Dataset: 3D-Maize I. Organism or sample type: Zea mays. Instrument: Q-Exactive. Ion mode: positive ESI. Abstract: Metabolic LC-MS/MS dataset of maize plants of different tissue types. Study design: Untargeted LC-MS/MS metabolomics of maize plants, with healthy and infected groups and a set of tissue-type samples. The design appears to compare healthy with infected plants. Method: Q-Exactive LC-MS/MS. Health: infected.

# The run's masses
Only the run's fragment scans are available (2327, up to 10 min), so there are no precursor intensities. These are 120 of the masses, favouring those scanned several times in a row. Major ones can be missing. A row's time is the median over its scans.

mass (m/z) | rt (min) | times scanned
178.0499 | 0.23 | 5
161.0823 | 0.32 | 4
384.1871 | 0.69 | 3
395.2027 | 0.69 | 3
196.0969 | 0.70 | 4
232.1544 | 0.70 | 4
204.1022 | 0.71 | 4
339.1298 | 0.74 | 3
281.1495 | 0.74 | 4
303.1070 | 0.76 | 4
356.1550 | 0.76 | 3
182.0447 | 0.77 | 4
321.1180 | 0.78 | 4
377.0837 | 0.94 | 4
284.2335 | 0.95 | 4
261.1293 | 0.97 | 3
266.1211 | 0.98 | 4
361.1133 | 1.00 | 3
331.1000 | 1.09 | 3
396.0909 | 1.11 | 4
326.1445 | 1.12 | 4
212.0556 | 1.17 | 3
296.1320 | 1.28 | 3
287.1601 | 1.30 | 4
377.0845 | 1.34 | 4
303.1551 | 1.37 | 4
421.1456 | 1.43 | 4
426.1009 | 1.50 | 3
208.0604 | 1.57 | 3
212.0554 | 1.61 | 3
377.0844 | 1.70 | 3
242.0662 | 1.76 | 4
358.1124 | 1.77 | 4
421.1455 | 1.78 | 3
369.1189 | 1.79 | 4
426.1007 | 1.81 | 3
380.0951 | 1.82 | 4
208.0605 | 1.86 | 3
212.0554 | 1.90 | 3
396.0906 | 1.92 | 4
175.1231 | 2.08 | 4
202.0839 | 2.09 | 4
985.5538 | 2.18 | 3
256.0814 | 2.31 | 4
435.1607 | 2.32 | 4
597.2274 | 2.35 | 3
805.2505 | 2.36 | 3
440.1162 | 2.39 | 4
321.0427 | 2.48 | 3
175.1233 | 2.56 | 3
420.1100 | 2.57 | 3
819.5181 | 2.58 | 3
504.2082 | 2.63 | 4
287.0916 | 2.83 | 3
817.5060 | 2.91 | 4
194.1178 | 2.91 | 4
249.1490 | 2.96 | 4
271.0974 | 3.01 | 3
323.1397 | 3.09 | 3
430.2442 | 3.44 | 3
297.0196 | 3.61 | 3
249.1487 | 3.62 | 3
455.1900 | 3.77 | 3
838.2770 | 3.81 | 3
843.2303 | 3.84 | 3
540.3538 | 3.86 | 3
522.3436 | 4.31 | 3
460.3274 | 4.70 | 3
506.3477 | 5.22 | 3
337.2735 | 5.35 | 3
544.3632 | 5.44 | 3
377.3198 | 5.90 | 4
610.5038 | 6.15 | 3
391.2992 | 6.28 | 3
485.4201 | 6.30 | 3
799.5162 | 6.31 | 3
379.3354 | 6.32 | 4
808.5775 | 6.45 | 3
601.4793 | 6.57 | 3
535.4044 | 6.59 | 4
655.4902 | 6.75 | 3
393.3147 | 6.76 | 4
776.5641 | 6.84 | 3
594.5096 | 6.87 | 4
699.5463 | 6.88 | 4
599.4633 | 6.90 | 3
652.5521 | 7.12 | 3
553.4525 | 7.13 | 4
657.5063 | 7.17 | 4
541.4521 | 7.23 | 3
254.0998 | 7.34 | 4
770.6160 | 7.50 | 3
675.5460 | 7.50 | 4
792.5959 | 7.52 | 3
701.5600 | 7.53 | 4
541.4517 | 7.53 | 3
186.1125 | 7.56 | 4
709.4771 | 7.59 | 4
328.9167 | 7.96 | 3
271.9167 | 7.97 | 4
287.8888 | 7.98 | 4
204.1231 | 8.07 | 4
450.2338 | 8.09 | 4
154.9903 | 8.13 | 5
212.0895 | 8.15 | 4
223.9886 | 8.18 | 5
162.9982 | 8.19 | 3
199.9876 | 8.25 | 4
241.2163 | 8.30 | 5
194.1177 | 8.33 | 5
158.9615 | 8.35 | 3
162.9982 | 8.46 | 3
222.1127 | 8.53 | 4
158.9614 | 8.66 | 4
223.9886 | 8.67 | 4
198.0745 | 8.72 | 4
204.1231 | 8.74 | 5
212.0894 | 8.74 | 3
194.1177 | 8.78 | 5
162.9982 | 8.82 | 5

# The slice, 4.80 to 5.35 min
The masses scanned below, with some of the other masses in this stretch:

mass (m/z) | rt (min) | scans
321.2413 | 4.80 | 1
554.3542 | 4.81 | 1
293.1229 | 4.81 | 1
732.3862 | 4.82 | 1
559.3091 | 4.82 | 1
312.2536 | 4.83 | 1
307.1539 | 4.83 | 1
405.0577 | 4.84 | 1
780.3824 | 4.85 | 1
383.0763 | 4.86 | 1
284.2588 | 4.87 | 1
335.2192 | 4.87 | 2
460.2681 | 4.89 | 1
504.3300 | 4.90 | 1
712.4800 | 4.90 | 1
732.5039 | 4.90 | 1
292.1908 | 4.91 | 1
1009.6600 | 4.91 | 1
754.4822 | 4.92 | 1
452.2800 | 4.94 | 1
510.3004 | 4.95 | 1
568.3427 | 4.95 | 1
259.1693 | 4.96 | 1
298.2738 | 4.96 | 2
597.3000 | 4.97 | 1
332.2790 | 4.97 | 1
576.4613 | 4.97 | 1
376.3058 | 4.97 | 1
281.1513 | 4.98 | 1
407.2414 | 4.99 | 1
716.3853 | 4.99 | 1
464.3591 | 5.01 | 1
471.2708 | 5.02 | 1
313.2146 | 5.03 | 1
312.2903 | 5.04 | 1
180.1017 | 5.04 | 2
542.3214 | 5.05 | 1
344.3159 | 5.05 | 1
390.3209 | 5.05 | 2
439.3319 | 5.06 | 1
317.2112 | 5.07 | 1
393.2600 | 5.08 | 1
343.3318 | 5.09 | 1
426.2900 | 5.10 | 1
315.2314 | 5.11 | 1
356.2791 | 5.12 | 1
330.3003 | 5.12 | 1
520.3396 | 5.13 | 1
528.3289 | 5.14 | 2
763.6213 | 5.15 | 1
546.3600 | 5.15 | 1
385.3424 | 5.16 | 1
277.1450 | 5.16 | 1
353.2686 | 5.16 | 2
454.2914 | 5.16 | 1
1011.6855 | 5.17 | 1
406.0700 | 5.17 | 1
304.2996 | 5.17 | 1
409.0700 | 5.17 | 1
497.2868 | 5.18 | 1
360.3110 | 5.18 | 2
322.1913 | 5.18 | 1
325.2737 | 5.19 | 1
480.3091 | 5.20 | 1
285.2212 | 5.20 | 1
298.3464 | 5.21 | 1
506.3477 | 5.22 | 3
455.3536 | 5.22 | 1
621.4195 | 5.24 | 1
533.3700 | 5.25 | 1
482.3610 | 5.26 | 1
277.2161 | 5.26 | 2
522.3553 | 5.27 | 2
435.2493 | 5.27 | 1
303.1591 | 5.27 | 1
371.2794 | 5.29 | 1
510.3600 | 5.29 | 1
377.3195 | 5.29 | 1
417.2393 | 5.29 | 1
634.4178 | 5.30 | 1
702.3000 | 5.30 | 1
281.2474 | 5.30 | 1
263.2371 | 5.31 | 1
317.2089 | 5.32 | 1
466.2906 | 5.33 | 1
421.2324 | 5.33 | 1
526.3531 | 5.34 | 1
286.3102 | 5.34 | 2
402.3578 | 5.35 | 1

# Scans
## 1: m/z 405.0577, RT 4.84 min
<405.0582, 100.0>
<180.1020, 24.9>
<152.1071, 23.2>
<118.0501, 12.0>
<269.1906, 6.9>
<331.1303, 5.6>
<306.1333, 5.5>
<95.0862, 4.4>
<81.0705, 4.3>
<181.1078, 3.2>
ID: The ion is C20H14NaO8+. Another ion of the same compound would help confirm this.

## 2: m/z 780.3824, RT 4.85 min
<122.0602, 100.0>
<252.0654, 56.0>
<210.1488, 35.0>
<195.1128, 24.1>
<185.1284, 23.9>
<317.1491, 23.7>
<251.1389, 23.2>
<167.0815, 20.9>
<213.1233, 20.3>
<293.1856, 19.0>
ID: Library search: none. No confident formula. By mass alone: 122.0602 C7H8NO+.

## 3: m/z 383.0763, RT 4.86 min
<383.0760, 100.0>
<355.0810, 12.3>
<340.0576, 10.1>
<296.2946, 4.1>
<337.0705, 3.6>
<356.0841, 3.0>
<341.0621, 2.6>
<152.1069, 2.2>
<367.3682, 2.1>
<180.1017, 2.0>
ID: The ion is C20H15O8+. Estimated probability 0.96.
Peak formulas, by exact mass: 383.0760 = C20H15O8+ precursor; 355.0810 = C19H15O7+ (CO lost); 340.0576 = C18H12O7+•; 337.0705 = C19H13O6+ (CH2O2 lost)

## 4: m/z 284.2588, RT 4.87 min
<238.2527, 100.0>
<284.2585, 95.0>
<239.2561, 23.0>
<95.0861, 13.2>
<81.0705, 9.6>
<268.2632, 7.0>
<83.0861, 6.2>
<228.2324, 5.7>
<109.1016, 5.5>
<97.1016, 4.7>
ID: Ion C17H34NO2+, likely [M+H]+ of C17H33NO2; structure open. Estimated probability 0.93.
Peak formulas, by exact mass: 284.2585 = C17H34NO2+ precursor; 238.2527 = C16H32N+ (CH2O2 lost); 228.2324 = C14H30NO+ (C3H4O lost); 109.1016 = C8H13+; 97.1016 = C7H13+; 95.0861 = C7H11+; 83.0861 = C6H11+; 81.0705 = C6H9+
Ranked candidates for C17H33NO2 [M+H]+: CCCCCCCCCCCC1CCCC(C(=O)O)N1 (in silico): 0.09; CCCCCCC=CCCCCCCCC(N)C(=O)O (in silico): 0.08; 5-dodecylpyrrolidine-2-carboxylic acid, CCCCCCCCCCCCC1CCC(C(=O)O)N1: 0.08; none of these: 0.75

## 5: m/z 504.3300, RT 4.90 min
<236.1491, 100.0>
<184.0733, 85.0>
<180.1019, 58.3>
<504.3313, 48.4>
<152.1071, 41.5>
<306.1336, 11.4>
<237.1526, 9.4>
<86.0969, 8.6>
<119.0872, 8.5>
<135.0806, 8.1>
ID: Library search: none. Candidate ion formulas, none certain: C29H46NO6+, score 0.18. By mass alone: 135.0806 C9H11O+, 86.0969 C5H12N+.

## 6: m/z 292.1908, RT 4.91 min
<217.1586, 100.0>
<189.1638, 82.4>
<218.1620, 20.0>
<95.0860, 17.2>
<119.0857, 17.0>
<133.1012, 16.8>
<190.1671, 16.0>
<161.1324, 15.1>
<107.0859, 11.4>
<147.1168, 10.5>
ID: The ion is C17H26NO3+. Estimated probability 0.99.
Peak formulas, by exact mass: 217.1586 = C15H21O+ (C2H5NO2 lost); 189.1638 = C14H21+; 161.1324 = C12H17+; 147.1168 = C11H15+; 133.1012 = C10H13+; 119.0857 = C9H11+; 107.0859 = C8H11+; 95.0860 = C7H11+

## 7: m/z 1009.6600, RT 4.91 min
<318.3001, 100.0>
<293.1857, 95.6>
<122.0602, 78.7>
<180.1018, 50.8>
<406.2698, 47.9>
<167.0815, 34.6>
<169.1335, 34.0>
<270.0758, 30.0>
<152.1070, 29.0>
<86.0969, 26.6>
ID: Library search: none. No confident formula. By mass alone: 122.0602 C7H8NO+, 86.0969 C5H12N+. Possible markers: 86.0969 (leucine or isoleucine immonium).

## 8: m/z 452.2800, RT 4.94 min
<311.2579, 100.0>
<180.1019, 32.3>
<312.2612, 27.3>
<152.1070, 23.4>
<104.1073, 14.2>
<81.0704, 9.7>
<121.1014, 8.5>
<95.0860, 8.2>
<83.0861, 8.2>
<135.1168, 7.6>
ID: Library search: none. Candidate ion formulas, none certain: C28H38NO4+, score 0.66. Assuming C28H38NO4+: assigned product ions: 180.1019 C10H14NO2+, 152.1070 C9H14NO+, 135.1168 C10H15+, 121.1014 C9H13+, 104.1073 C5H14NO+, 95.0860 C7H11+, 83.0861 C6H11+, 81.0704 C6H9+.

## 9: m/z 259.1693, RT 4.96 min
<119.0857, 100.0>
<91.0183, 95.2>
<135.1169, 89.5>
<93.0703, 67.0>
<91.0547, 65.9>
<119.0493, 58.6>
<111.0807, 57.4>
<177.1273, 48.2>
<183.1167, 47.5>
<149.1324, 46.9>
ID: The ion is C17H23O2+. Estimated probability 1.00.
Peak formulas, by exact mass: 183.1167 = C14H15+ (C3H8O2 lost); 177.1273 = C12H17O+ (C5H6O lost); 149.1324 = C11H17+; 135.1169 = C10H15+; 119.0857 = C9H11+; 119.0493 = C8H7O+; 111.0807 = C7H11O+; 93.0703 = C7H9+; 91.0547 = C7H7+

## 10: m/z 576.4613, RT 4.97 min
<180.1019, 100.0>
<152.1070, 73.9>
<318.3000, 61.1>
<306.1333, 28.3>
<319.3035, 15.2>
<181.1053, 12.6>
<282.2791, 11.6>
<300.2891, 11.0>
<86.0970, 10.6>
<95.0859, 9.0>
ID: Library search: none. Candidate ion formulas, none certain: C35H62NO5+, score 0.79. Assuming C35H62NO5+: assigned ions: 318.3000 C18H40NO3+, 300.2891 C18H38NO2+, 282.2791 C18H36NO+, 180.1019 C10H14NO2+, 152.1070 C9H14NO+, 95.0859 C7H11+.

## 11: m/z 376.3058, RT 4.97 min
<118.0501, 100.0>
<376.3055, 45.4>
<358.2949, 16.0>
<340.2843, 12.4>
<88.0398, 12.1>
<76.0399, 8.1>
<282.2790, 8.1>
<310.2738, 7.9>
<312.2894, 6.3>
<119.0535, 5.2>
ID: Ion C20H42NO5+, likely [M+H]+ of C20H41NO5; structure open. Estimated probability 0.96. Likely class: Carboxylic acids and derivatives.
Peak formulas, by exact mass: 376.3055 = C20H42NO5+ precursor; 358.2949 = C20H40NO4+ (H2O lost); 340.2843 = C20H38NO3+ (2 H2O lost); 312.2894 = C19H38NO2+ (CH2O2 + H2O lost); 310.2738 = C19H36NO2+; 282.2790 = C18H36NO+ (C2H6O4 lost); 118.0501 = C4H8NO3+; 88.0398 = C3H6NO2+; 76.0399 = C2H6NO2+
Ranked candidates for C20H41NO5 [M+H]+: CCCCCCCCCCCCCCC(O)C(O)C(CO)NCC(=O)O (in silico): 0.19; none of these: 0.81

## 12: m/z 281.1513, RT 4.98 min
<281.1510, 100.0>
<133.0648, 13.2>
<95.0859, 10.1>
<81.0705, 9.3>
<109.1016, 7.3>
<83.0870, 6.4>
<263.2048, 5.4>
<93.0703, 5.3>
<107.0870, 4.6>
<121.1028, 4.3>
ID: The ion is C17H22NaO2+. Another ion of the same compound would help confirm this.

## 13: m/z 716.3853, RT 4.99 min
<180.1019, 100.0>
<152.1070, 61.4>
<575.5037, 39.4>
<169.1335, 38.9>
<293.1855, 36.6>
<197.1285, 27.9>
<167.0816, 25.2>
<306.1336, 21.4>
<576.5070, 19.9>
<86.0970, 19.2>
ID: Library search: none. No confident formula. By mass alone: 86.0970 C5H12N+. Possible markers: 86.0970 (leucine or isoleucine immonium).

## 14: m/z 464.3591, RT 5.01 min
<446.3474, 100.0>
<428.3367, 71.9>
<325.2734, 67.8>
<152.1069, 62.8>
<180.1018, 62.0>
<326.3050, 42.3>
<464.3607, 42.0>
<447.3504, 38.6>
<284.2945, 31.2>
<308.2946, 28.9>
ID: Tentative composition C24H50NO7+. Estimated probability 0.55.
Peak formulas, by exact mass: 464.3607 = C24H50NO7+ precursor; 446.3474 = C24H48NO6+ (H2O lost); 428.3367 = C24H46NO5+ (2 H2O lost); 326.3050 = C20H40NO2+; 284.2945 = C18H38NO+; 180.1018 = C10H14NO2+; 152.1069 = C9H14NO+

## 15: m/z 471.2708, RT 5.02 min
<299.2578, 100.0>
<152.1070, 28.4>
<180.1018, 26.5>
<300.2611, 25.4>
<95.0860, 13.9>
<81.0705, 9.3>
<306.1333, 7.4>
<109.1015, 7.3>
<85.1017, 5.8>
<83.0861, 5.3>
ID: Probably LPG 15:0, C21H43O9P, as [M+H]+. Estimated probability 0.74.
Peak formulas, by exact mass: 299.2578 = C18H35O3+; 109.1015 = C8H13+; 95.0860 = C7H11+; 85.1017 = C6H13+; 83.0861 = C6H11+; 81.0705 = C6H9+

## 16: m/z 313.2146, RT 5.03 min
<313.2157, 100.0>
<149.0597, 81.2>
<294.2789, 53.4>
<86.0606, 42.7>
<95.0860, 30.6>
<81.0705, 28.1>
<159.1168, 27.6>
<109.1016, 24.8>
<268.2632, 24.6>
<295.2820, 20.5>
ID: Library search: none. No confident formula. By mass alone: 159.1168 C12H15+, 109.1016 C8H13+, 95.0860 C7H11+, 86.0606 C4H8NO+, 81.0705 C6H9+.

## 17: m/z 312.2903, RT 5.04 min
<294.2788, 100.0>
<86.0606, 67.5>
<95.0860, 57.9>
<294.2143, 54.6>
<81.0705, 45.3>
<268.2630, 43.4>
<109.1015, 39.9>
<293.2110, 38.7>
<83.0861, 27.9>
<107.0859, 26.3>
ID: Tentative composition C19H38NO2+. Estimated probability 0.80.
Peak formulas, by exact mass: 294.2788 = C19H36NO+ (H2O lost); 268.2630 = C17H34NO+ (C2H4O lost); 109.1015 = C8H13+; 107.0859 = C8H11+; 95.0860 = C7H11+; 86.0606 = C4H8NO+; 83.0861 = C6H11+; 81.0705 = C6H9+

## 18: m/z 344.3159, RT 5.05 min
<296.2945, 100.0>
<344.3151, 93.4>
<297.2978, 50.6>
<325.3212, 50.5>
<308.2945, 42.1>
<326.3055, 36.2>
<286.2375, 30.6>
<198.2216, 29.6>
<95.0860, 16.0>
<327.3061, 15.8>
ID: The ion is C20H42NO3+. Estimated probability 1.00.
Peak formulas, by exact mass: 344.3151 = C20H42NO3+ precursor; 326.3055 = C20H40NO2+ (H2O lost); 308.2945 = C20H38NO+ (2 H2O lost); 296.2945 = C19H38NO+ (CH4O2 lost); 286.2375 = C16H32NO3+ (C4H10 lost); 198.2216 = C13H28N+; 95.0860 = C7H11+

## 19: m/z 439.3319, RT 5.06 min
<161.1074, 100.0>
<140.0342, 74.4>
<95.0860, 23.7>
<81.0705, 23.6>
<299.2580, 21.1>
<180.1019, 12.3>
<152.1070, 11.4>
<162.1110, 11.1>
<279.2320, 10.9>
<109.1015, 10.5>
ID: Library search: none. No confident formula. By mass alone: 161.1074 C10H13N2+, 140.0342 C6H6NO3+, 109.1015 C8H13+, 95.0860 C7H11+, 81.0705 C6H9+.

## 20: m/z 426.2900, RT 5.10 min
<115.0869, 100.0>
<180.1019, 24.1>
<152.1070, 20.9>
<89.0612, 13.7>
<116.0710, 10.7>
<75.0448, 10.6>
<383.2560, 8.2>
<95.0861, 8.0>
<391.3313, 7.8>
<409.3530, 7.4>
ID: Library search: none. Candidate ion formulas, none certain: C21H40N5O2S+, score 0.12. By mass alone: 116.0710 C5H10NO2+, 115.0869 C5H11N2O+, 95.0861 C7H11+, 75.0448 C3H7O2+.

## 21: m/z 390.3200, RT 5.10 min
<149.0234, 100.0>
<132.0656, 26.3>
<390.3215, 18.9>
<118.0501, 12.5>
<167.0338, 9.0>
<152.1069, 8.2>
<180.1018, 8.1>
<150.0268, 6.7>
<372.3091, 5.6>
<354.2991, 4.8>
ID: Tentative composition C21H44NO5+.

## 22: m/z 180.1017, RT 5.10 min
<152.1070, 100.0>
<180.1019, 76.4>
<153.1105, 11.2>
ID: Tentatively fusaric acid, CCCCc1ccc(C(=O)O)nc1 (C10H13NO2, [M+H]+). Estimated probability 0.57. Likely class: Pyridines and derivatives.
Peak formulas, by exact mass: 180.1019 = C10H14NO2+ precursor; 152.1070 = C9H14NO+ (CO lost)
Ranked candidates for C10H13NO2 [M+H]+: fusaric acid, CCCCc1ccc(C(=O)O)nc1: 0.57; none of these: 0.43

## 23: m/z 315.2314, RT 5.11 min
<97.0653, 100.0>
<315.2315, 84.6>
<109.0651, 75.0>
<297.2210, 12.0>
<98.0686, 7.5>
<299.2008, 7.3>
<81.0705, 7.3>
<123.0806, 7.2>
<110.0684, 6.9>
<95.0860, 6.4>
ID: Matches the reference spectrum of progesterone. Formula C21H30O2, ion [M+H]+, structure C1CC2C(CCC3(C)C(C(C)=O)CCC23)C2(C)CCC(=O)C=C12. The spectrum does not separate it from CC(=O)C1CCC2C3CC=C4CC(=O)CCC4(C)C3CCC12C. Class: Lipids and lipid-like molecules / Steroids and steroid derivatives.
Peak formulas, by exact mass: 315.2315 = C21H31O2+ precursor; 297.2210 = C21H29O+ (H2O lost); 123.0806 = C8H11O+; 109.0651 = C7H9O+; 97.0653 = C6H9O+; 95.0860 = C7H11+; 81.0705 = C6H9+

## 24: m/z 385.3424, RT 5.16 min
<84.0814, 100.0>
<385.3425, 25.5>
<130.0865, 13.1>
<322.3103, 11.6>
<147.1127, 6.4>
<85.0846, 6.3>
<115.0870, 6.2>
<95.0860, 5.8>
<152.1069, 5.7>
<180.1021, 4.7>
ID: Ion C22H45N2O3+, likely [M+H]+ of C22H44N2O3; structure open. Estimated probability 0.94. Likely class: Carboxylic acids and derivatives.
Peak formulas, by exact mass: 385.3425 = C22H45N2O3+ precursor; 322.3103 = C21H40NO+ (CH5NO2 lost); 180.1021 = C10H14NO2+; 152.1069 = C9H14NO+; 147.1127 = C6H15N2O2+; 130.0865 = C6H12NO2+; 115.0870 = C5H11N2O+; 95.0860 = C7H11+; 84.0814 = C5H10N+
Ranked candidates for C22H44N2O3 [M+H]+: 2-amino-6-(hexadecanoylamino)hexanoic acid, CCCCCCCCCCCCCCCC(=O)NCCCCC(N)C(=O)O: 0.18; Lys-C16:0, CCCCCCCCCCCCCCCC(=O)NC(CCCCN)C(=O)O: 0.12; none of these: 0.70

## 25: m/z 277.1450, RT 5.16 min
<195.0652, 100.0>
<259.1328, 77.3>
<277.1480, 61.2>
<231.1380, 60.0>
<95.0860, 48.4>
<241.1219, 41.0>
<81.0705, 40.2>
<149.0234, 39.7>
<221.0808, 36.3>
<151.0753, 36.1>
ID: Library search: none. No confident formula. By mass alone: 95.0860 C7H11+, 81.0705 C6H9+.

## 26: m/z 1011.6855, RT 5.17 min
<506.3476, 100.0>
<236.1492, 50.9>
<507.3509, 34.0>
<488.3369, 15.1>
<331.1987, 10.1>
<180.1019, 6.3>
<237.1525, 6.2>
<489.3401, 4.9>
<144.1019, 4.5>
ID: The ion is C58H95N2O12+. Estimated probability 0.97.
Peak formulas, by exact mass: 506.3476 = C29H48NO6+; 488.3369 = C29H46NO5+; 236.1492 = C10H22NO5+; 180.1019 = C10H14NO2+; 144.1019 = C7H14NO2+

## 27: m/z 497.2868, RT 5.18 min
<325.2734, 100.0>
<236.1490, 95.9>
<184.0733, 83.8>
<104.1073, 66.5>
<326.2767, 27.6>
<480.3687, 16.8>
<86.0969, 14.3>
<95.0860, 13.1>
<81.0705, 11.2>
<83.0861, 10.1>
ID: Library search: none. No confident formula. By mass alone: 104.1073 C5H14NO+, 95.0860 C7H11+, 86.0969 C5H12N+, 83.0861 C6H11+, 81.0705 C6H9+. Possible markers: 104.1073 (choline).

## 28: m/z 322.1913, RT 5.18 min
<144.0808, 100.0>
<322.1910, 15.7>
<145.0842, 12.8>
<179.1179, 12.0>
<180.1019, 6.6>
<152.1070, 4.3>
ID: Tentative composition C20H24N3O+. Estimated probability 0.86.
Peak formulas, by exact mass: 322.1910 = C20H24N3O+ precursor; 179.1179 = C10H15N2O+; 152.1070 = C9H14NO+; 144.0808 = C10H10N+

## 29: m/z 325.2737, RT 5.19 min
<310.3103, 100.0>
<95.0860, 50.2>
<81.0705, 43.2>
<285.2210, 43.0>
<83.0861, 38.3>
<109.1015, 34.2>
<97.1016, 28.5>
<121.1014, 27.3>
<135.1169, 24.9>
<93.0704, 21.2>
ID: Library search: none. No confident formula. By mass alone: 135.1169 C10H15+, 121.1014 C9H13+, 109.1015 C8H13+, 97.1016 C7H13+, 95.0860 C7H11+, 93.0704 C7H9+, 83.0861 C6H11+, 81.0705 C6H9+.

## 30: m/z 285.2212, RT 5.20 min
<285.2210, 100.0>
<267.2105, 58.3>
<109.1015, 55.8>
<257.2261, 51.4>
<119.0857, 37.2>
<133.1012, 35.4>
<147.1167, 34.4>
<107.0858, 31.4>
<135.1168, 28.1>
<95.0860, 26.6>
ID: The ion is C20H29O+. Estimated probability 1.00.
Peak formulas, by exact mass: 285.2210 = C20H29O+ precursor; 267.2105 = C20H27+ (H2O lost); 257.2261 = C19H29+ (CO lost); 147.1167 = C11H15+; 135.1168 = C10H15+; 133.1012 = C10H13+; 119.0857 = C9H11+; 109.1015 = C8H13+; 107.0858 = C8H11+; 95.0860 = C7H11+

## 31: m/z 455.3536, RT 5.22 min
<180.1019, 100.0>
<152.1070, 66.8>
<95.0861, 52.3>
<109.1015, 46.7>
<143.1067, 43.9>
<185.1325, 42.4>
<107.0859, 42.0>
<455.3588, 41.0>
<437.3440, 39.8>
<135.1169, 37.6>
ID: Tentative composition C30H47O3+. Estimated probability 0.77.
Peak formulas, by exact mass: 437.3440 = C30H45O2+ (H2O lost); 185.1325 = C14H17+; 143.1067 = C8H15O2+; 135.1169 = C10H15+; 109.1015 = C8H13+; 107.0859 = C8H11+; 95.0861 = C7H11+

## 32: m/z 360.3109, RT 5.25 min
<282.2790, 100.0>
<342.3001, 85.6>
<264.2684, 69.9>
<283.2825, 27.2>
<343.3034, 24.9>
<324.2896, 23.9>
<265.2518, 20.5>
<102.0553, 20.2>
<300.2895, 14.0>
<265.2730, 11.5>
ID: Tentative: Cer 20:0;O3 (C20H41NO4, [M+H]+). Compound class: ceramide.
Peak formulas, by exact mass: 342.3001 = C20H40NO3+ (H2O lost); 324.2896 = C20H38NO2+ (2 H2O lost); 300.2895 = C18H38NO2+ (C2H4O2 lost); 282.2790 = C18H36NO+ (C2H6O3 lost); 264.2684 = C18H34N+; 102.0553 = C4H8NO2+

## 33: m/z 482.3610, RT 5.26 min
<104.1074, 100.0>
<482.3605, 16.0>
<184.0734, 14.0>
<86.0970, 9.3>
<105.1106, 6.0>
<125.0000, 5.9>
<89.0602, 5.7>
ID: C24H52NO6P, seen as [M+H]+: LPC O-16:0. (ether lysophosphatidylcholine).
Peak formulas, by exact mass: 482.3605 = C24H53NO6P+ precursor; 184.0734 = C5H15NO4P+; 125.0000 = C2H6O4P+; 104.1074 = C5H14NO+; 86.0970 = C5H12N+

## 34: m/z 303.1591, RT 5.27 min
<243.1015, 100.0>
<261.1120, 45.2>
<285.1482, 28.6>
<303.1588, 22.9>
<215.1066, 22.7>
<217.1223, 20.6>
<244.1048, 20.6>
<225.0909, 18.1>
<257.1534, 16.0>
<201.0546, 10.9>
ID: The ion is C18H23O4+. Estimated probability 1.00.
Peak formulas, by exact mass: 303.1588 = C18H23O4+ precursor; 285.1482 = C18H21O3+ (H2O lost); 261.1120 = C15H17O4+ (C3H6 lost); 257.1534 = C17H21O2+ (CH2O2 lost); 243.1015 = C15H15O3+ (C3H8O lost); 225.0909 = C15H13O2+; 217.1223 = C14H17O2+ (C4H6O2 lost); 215.1066 = C14H15O2+ (C4H8O2 lost); 201.0546 = C12H9O3+

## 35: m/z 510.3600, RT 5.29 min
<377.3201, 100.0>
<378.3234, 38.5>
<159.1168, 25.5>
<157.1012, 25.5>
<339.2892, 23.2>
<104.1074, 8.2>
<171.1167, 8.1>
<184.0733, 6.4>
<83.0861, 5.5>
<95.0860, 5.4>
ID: Tentative composition C32H48NO4+. Estimated probability 0.88.
Peak formulas, by exact mass: 377.3201 = C28H41+; 339.2892 = C21H39O3+; 171.1167 = C13H15+; 159.1168 = C12H15+; 157.1012 = C12H13+; 104.1074 = C5H14NO+; 95.0860 = C7H11+; 83.0861 = C6H11+

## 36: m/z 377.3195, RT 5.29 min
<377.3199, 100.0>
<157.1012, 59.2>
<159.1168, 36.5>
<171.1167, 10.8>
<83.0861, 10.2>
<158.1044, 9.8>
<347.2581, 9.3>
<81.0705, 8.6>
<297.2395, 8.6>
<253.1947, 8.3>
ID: The ion is C28H41+. Estimated probability 0.99.
Peak formulas, by exact mass: 377.3199 = C28H41+ precursor; 253.1947 = C19H25+; 171.1167 = C13H15+; 159.1168 = C12H15+; 157.1012 = C12H13+; 83.0861 = C6H11+; 81.0705 = C6H9+
Ranked candidates for C28H44O2 [M+H-2H2O]+: CC1=C(C=CC2=CCCC3(C)C2CCC3C(C)C=CC(C)C(C)C)CC(O)CC1O: 0.06; CC(C)C(C)C=CC(C)C1CCC2C3=C(CCC21C)C1(C)CCC(O)CC1(O)C=C3 (in silico): 0.05; none of these: 0.89

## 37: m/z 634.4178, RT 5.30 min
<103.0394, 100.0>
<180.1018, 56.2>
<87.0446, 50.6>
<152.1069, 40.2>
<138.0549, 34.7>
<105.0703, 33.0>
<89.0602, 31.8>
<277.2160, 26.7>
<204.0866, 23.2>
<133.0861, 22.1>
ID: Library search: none. No confident formula. By mass alone: 133.0861 C6H13O3+, 105.0703 C8H9+, 103.0394 C4H7O3+, 89.0602 C4H9O2+, 87.0446 C4H7O2+. Possible markers: 133.0861 (polyethylene glycol unit), 89.0602 (polyethylene glycol unit).

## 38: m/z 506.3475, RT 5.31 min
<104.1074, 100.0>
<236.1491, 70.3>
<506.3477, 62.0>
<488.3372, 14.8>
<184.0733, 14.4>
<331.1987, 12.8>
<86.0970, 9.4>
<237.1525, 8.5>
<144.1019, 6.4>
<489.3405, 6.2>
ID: Fragments are those of a lyso-DGTS or lyso-DGTA betaine lipid. Mass fits LDGTS 19:5, C29H47NO6, as [M+H]+.
Peak formulas, by exact mass: 506.3477 = C29H48NO6+ precursor; 488.3372 = C29H46NO5+ (H2O lost); 236.1491 = C10H22NO5+; 144.1019 = C7H14NO2+

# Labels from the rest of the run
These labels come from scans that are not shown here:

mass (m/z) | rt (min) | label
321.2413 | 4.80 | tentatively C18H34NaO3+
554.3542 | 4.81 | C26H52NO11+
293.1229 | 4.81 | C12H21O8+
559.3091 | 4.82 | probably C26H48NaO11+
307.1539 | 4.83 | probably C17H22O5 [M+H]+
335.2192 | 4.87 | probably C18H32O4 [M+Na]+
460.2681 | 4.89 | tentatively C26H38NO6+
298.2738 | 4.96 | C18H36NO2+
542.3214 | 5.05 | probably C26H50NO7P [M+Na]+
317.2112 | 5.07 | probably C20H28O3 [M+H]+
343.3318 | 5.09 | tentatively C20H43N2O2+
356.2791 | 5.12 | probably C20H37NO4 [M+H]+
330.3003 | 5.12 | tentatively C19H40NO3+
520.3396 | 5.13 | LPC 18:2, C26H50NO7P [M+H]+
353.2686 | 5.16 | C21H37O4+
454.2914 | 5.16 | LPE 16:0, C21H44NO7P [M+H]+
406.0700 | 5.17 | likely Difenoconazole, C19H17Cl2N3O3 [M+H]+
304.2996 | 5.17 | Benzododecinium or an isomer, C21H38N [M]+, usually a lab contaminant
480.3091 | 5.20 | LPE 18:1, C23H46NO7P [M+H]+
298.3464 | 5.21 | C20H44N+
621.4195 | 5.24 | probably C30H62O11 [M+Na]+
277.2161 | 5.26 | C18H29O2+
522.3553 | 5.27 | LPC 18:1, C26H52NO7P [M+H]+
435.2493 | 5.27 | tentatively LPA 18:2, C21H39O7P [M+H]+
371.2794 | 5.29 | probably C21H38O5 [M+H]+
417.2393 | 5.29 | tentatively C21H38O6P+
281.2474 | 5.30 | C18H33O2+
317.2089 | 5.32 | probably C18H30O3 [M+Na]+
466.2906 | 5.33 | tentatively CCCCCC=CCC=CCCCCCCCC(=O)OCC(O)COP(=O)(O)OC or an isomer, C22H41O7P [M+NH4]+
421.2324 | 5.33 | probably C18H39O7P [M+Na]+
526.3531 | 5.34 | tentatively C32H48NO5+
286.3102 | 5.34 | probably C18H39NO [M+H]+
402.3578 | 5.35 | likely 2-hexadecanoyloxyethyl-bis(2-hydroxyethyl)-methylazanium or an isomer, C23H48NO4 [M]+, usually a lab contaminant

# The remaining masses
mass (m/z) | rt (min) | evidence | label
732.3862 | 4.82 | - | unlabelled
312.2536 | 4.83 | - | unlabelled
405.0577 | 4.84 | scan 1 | probably C20H14NaO8+
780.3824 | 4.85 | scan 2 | unlabelled
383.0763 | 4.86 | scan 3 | C20H15O8+
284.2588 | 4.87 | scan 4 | probably C17H33NO2 [M+H]+
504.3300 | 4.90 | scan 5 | unlabelled
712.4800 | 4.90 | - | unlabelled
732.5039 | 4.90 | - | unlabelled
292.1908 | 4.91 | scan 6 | C17H26NO3+
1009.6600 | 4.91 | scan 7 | unlabelled
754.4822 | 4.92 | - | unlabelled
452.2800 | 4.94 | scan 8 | unlabelled
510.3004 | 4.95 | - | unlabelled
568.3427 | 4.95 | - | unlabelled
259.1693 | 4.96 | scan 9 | C17H23O2+
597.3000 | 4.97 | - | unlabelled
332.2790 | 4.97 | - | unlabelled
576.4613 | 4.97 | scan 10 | unlabelled
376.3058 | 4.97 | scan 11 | probably C20H41NO5 [M+H]+
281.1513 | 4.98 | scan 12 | probably C17H22NaO2+
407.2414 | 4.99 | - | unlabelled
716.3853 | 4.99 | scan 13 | unlabelled
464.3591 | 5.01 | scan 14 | tentatively C24H50NO7+
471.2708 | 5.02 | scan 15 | likely LPG 15:0, C21H43O9P [M+H]+
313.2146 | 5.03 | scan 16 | unlabelled
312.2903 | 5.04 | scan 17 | tentatively C19H38NO2+
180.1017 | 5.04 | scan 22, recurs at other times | tentatively fusaric acid, C10H13NO2 [M+H]+ (perhaps background, or a peak's tail)
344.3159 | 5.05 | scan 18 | C20H42NO3+
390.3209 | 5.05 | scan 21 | tentatively C21H44NO5+
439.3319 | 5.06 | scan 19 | unlabelled
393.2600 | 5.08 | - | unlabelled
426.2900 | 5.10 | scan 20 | unlabelled
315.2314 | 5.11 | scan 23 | putatively progesterone or an isomer, C21H30O2 [M+H]+
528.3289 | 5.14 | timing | probably [M+Na]+ of the molecule that gives 506.3477 (LDGTS 19:5)
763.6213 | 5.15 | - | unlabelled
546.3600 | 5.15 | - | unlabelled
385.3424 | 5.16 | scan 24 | probably C22H44N2O3 [M+H]+
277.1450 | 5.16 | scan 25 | unlabelled
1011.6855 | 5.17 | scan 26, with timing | probably [2M+H]+ of the molecule that gives 506.3477 (LDGTS 19:5)
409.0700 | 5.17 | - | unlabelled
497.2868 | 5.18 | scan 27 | unlabelled
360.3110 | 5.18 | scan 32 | tentatively Cer 20:0;O3 or an isomer, C20H41NO4 [M+H]+
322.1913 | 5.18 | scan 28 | tentatively C20H24N3O+
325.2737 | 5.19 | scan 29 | unlabelled
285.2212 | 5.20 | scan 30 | C20H29O+
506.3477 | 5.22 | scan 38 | LDGTS 19:5, C29H47NO6 [M+H]+
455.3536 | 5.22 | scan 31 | tentatively C30H47O3+
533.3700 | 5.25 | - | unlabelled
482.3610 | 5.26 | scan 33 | putatively LPC O-16:0, C24H52NO6P [M+H]+
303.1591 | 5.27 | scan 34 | C18H23O4+
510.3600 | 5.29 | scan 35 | tentatively C32H48NO4+
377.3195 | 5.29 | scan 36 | C28H41+
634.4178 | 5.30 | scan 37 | unlabelled
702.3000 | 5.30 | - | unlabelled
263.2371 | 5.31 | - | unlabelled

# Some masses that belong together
- At 5.22 min, 3 masses probably come from one molecule, LDGTS 19:5 (C29H47NO6): 506.3477 [M+H]+, 528.3289 [M+Na]+ and 1011.6855 [2M+H]+.